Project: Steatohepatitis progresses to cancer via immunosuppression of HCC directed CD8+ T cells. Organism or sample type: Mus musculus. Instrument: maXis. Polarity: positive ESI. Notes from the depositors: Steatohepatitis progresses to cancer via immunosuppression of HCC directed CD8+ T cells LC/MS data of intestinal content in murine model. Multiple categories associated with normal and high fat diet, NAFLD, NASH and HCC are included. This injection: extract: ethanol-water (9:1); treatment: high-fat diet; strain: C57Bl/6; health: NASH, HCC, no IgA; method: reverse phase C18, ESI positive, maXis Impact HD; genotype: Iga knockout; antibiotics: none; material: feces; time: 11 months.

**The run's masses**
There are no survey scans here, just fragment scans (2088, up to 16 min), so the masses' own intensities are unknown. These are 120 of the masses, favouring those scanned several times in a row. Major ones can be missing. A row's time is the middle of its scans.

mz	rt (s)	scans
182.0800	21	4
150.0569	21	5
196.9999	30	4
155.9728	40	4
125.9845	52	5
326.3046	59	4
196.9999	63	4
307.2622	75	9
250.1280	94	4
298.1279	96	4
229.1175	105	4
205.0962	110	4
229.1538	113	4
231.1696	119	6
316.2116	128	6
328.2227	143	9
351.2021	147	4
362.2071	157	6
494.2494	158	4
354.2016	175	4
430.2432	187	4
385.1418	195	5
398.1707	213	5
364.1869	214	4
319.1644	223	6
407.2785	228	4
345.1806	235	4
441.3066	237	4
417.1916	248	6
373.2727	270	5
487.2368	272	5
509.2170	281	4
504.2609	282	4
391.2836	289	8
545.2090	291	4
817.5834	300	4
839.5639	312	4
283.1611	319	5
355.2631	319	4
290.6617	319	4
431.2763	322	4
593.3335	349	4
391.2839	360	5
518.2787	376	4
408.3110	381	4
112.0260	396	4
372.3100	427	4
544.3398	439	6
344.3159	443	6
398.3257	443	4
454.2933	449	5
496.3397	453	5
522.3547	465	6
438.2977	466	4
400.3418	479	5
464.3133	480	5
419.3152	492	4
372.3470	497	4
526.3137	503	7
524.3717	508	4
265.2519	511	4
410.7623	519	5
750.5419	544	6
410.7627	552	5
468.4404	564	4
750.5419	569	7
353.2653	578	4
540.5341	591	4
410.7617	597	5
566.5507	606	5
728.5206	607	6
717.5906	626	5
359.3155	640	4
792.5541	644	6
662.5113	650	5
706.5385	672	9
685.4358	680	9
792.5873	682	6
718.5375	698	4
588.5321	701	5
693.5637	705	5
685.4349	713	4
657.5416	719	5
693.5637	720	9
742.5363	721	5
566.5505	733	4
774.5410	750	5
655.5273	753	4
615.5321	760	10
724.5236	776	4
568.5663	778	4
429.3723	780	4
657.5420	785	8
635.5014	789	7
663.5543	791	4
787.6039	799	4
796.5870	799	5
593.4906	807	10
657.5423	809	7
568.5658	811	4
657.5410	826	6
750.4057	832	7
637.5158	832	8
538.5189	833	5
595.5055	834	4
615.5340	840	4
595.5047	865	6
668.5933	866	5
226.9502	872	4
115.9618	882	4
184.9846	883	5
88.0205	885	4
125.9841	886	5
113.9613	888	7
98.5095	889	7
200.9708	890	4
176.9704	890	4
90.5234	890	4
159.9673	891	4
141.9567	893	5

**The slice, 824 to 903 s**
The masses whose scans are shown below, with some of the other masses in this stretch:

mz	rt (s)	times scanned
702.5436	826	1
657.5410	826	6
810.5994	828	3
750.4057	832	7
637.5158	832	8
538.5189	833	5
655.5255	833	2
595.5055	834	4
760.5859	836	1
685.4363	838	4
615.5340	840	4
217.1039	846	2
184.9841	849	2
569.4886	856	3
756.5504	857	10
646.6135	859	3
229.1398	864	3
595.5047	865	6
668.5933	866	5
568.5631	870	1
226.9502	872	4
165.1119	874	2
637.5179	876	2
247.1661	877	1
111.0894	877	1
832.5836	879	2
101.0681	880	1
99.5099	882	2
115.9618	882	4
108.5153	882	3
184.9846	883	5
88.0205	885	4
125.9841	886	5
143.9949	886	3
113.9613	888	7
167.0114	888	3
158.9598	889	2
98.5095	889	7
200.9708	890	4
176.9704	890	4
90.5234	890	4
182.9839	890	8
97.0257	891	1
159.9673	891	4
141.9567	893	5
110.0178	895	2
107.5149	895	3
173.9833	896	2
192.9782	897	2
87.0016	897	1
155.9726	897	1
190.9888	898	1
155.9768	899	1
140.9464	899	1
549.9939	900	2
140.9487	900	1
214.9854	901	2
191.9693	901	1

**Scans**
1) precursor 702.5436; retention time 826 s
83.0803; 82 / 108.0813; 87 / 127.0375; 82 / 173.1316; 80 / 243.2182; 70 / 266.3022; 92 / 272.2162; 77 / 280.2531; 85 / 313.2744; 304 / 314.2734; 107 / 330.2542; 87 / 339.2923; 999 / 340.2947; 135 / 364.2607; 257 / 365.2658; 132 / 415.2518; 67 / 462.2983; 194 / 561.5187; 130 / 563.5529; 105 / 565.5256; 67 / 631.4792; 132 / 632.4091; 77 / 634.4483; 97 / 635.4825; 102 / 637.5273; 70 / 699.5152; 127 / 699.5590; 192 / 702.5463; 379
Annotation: Peaks explained: 635.4825 C38H68O5P+, 462.2983 C23H45NO6P+, 365.2658 C22H37O4+, 313.2744 C19H37O3+, 173.1316 C13H17+, 108.0813 C7H10N+. C39H77NO7P+; most likely C39H76NO7P as [M+H]+. No structure assigned. Confidence 0.98.

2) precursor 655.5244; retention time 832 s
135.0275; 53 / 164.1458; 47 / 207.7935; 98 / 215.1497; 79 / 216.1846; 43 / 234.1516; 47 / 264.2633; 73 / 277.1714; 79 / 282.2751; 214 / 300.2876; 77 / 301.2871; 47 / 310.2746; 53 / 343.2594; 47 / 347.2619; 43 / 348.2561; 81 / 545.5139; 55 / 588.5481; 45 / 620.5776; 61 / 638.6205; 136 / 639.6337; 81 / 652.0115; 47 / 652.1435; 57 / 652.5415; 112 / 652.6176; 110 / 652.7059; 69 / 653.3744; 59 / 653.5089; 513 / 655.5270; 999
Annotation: Likely inorganic or metal-containing ion. This scan alone may not settle the call. Confidence 0.78.

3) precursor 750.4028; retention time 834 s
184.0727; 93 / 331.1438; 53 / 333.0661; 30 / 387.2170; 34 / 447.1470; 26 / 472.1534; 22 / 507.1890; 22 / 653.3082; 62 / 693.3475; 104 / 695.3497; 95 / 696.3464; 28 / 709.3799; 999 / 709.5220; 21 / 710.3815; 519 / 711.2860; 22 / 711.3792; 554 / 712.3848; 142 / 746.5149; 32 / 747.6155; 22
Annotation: Tentative formulas, best first: C39H60NO13+, score 0.09. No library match.

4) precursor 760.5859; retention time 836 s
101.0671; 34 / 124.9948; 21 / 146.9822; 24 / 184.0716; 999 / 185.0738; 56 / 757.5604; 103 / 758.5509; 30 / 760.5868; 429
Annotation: Ion formula C42H83NO8P+; adduct and structure open. Confidence 1.00. Class: Glycerophospholipids.

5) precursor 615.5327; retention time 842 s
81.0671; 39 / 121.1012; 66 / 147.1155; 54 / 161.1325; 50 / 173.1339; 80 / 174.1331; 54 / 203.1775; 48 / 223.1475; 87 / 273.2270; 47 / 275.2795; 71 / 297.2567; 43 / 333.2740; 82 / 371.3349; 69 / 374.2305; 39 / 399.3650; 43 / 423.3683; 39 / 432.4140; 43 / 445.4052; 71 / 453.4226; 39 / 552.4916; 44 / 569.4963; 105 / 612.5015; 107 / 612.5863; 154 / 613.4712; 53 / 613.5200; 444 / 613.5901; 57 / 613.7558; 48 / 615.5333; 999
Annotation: Ion formula probably C40H71O4+. This scan alone may not settle the call.

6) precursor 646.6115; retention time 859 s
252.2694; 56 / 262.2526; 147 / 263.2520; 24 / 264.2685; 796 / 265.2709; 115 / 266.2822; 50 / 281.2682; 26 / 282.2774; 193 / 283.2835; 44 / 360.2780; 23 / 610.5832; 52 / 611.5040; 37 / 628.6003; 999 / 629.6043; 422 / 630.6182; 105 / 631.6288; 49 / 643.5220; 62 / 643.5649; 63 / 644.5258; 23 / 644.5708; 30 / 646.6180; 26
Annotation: Assigned product ions: 628.6003 C42H78NO2+, 282.2774 C18H36NO+, 264.2685 C18H34N+. ceramide; Cer 18:1;O2/24:2; C42H79NO3; [M+H]+. Double-bond positions are not determined.

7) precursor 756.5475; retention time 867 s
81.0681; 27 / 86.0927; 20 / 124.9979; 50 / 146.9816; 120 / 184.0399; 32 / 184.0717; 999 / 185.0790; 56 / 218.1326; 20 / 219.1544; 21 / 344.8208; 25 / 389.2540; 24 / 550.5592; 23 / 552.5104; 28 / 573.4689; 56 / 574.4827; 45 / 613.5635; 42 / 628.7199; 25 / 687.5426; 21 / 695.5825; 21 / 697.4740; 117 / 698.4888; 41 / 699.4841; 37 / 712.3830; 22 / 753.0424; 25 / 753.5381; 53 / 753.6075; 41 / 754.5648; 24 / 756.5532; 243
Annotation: Losses from the precursor: C3H9N to 697.4740. Ion formula C42H79NO8P+; adduct and structure open. This scan alone may not settle the call. Confidence 0.92.

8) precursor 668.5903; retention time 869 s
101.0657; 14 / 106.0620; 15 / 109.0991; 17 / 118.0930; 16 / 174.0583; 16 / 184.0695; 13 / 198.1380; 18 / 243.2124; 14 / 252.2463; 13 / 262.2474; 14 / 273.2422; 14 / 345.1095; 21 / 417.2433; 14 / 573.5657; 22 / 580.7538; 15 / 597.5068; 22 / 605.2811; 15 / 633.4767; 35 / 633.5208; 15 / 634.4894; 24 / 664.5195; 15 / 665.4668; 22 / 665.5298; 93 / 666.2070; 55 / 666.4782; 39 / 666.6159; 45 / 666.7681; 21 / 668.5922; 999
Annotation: Ion formula probably C42H79NNaO3+. This ion alone may not settle the call.

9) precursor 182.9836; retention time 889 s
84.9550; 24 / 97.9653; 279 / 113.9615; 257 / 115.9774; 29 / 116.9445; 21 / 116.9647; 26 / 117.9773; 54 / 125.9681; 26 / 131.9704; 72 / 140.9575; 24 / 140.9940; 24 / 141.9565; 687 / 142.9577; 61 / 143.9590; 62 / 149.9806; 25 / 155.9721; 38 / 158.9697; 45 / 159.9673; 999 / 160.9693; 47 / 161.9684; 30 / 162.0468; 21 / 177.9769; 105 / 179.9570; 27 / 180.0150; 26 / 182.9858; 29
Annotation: Likely inorganic or metal-containing ion. Confidence 0.80.

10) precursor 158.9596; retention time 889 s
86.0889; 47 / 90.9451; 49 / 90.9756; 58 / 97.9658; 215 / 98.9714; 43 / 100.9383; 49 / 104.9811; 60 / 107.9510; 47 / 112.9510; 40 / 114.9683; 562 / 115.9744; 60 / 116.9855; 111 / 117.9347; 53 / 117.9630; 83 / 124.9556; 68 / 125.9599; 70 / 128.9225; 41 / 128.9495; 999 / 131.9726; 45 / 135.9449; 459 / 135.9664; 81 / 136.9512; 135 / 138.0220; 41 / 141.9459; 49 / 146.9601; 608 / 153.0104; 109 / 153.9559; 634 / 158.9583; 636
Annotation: Likely inorganic or metal-containing ion. Confidence 0.80.

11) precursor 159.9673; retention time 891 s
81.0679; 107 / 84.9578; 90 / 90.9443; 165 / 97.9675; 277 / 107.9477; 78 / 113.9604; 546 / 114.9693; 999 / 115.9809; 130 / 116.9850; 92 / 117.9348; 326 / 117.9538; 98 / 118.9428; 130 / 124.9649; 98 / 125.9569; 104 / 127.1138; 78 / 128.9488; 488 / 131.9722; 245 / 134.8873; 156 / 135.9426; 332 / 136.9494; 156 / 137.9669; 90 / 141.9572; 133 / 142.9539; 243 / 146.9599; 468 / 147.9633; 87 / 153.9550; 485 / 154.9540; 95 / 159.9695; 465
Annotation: Likely inorganic or metal-containing ion. Confidence 0.80.

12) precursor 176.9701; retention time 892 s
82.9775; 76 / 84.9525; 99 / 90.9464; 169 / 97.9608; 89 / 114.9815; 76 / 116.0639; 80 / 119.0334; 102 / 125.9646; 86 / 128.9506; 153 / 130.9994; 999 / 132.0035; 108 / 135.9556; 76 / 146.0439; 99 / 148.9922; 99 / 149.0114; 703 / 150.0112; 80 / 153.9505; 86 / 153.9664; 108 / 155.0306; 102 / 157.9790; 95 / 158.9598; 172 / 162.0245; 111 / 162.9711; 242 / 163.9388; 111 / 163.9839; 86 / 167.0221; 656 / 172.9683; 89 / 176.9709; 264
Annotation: Losses from the precursor: H2O to 158.9598. Ion formula probably CH7O6P2+. Some main peaks are unassigned, so the spectrum may be mixed.

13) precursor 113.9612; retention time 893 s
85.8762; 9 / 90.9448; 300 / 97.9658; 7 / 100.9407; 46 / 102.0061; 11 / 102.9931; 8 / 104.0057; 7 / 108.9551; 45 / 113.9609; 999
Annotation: Likely inorganic or metal-containing ion. Confidence 0.80.

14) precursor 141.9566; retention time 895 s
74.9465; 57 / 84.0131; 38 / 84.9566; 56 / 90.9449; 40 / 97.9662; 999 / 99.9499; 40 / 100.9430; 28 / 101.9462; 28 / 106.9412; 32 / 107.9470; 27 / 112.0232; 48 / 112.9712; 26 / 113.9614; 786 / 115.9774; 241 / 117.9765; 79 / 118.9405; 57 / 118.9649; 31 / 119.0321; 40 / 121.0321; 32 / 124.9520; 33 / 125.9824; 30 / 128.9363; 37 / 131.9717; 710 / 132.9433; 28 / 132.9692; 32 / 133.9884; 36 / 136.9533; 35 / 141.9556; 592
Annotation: Likely inorganic or metal-containing ion. Confidence 0.80.

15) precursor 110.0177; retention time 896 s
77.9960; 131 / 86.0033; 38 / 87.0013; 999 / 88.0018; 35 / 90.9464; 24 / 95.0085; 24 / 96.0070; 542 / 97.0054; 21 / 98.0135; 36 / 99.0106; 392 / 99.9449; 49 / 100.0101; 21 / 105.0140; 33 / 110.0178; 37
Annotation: Reads as magnesium adduct ion (MgC2H7O2Na+). Confidence 0.81.

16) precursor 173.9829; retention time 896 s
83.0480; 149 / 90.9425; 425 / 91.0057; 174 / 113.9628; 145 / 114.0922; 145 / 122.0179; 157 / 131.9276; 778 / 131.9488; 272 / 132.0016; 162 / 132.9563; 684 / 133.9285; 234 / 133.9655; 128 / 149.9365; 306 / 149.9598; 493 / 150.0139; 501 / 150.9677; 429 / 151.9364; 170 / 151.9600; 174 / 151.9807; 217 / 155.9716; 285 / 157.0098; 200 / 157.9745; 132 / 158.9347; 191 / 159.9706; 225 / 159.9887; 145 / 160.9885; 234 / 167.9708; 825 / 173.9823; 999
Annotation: Likely inorganic or metal-containing ion. This scan alone may not settle the call. Confidence 0.72.

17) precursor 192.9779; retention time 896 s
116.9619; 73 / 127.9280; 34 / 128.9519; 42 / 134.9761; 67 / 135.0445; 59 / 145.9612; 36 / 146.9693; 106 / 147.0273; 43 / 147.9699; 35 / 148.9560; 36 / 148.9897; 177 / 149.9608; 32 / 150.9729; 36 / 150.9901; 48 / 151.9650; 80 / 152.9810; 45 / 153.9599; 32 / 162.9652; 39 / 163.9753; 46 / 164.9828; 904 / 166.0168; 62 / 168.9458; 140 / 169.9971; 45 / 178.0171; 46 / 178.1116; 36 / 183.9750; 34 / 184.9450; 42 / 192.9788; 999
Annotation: Likely inorganic or metal-containing ion. This scan alone may not settle the call. Confidence 0.64.

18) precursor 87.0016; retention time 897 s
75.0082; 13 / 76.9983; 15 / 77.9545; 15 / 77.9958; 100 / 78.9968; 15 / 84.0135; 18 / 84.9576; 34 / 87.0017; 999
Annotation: Likely inorganic or metal-containing ion. This scan alone may not settle the call. Confidence 0.74.

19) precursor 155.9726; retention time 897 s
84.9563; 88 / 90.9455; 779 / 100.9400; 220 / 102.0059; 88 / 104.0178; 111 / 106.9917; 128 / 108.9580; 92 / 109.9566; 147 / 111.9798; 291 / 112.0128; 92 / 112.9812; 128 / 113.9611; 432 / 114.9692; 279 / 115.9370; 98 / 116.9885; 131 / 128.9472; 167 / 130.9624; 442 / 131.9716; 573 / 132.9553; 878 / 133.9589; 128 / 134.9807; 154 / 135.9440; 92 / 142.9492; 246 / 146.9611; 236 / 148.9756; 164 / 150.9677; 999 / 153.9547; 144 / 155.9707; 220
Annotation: Likely inorganic or metal-containing ion. Confidence 0.80.

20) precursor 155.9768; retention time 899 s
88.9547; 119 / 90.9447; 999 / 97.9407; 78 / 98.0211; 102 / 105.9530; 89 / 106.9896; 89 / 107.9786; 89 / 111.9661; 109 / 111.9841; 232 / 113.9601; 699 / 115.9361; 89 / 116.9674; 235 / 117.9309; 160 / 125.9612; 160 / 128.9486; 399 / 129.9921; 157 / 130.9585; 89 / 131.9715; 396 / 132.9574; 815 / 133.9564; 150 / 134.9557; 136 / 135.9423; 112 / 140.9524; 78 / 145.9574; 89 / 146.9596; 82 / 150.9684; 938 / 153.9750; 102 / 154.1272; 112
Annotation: Likely inorganic or metal-containing ion. This scan alone may not settle the call. Confidence 0.68.

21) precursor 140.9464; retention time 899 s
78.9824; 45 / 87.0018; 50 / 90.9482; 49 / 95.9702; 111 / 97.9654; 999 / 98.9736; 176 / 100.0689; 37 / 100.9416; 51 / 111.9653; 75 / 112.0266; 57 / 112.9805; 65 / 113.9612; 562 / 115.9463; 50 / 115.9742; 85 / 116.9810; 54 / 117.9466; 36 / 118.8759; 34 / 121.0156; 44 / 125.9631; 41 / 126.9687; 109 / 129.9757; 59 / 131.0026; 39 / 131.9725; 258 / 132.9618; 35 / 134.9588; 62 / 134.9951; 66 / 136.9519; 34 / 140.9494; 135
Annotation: Likely inorganic or metal-containing ion. This scan alone may not settle the call. Confidence 0.78.

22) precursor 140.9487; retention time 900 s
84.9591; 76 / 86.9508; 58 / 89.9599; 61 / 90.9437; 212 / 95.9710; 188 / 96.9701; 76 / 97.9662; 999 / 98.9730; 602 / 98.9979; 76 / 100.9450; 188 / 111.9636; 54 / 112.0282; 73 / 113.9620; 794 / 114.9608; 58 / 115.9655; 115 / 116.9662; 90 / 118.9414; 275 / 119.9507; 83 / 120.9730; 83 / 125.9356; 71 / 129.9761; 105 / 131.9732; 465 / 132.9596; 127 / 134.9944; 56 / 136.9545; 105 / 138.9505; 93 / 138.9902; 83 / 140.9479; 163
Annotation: Likely inorganic or metal-containing ion. Confidence 0.80.

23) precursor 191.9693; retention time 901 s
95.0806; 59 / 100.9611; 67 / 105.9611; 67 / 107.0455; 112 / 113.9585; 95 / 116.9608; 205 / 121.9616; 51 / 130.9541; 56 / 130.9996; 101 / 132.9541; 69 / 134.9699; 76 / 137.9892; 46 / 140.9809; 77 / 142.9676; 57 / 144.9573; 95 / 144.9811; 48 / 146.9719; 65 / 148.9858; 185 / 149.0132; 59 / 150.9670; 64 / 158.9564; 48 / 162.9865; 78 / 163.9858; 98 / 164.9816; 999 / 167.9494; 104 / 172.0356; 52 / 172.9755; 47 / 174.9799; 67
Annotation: Likely inorganic or metal-containing ion. This scan alone may not settle the call. Confidence 0.78.

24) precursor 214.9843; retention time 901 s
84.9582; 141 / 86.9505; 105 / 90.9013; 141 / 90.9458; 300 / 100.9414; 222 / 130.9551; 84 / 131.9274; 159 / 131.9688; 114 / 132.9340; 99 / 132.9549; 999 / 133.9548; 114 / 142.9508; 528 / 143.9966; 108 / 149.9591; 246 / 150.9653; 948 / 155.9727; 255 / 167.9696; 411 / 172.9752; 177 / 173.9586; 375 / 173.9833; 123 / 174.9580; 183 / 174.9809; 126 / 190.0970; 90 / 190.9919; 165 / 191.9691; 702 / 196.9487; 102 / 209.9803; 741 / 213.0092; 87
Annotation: Likely inorganic or metal-containing ion. Confidence 0.80.

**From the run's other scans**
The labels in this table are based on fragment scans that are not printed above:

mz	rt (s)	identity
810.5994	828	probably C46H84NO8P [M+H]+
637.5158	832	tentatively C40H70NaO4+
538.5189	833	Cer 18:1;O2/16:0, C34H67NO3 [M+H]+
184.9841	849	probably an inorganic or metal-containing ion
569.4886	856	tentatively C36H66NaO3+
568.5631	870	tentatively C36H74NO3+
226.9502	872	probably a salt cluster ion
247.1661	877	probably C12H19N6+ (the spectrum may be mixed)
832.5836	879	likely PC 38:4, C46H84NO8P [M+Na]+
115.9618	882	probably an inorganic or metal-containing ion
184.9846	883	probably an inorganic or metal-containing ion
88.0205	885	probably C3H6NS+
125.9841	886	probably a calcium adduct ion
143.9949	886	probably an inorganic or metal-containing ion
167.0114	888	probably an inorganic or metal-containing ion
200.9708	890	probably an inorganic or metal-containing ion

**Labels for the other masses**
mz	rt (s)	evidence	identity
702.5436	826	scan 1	probably C39H76NO7P [M+H]+
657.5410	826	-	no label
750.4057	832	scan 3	no label
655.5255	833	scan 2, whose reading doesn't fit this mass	no label
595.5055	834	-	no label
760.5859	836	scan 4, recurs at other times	C42H83NO8P+ (perhaps background, or a peak's tail)
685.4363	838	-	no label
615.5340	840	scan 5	tentatively C40H71O4+
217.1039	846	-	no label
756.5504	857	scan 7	probably C42H79NO8P+
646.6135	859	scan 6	Cer 18:1;O2/24:2, C42H79NO3 [M+H]+
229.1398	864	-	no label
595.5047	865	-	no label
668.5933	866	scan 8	tentatively C42H79NNaO3+
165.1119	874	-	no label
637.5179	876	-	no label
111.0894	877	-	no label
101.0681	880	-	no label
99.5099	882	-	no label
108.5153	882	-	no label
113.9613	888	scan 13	probably an inorganic or metal-containing ion
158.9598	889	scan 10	probably an inorganic or metal-containing ion
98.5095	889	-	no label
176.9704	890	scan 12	tentatively CH7O6P2+ (the spectrum may be mixed)
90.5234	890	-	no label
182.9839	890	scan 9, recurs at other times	probably an inorganic or metal-containing ion (perhaps background, or a peak's tail)
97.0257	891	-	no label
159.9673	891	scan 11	probably an inorganic or metal-containing ion
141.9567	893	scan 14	probably an inorganic or metal-containing ion
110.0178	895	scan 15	probably a magnesium adduct ion
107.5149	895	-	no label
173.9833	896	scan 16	probably an inorganic or metal-containing ion
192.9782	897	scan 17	probably an inorganic or metal-containing ion
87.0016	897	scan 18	probably an inorganic or metal-containing ion
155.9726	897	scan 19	probably an inorganic or metal-containing ion
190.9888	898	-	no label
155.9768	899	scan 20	probably an inorganic or metal-containing ion
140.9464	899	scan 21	probably an inorganic or metal-containing ion
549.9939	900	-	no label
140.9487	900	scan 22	probably an inorganic or metal-containing ion
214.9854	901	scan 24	probably an inorganic or metal-containing ion
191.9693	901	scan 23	probably an inorganic or metal-containing ion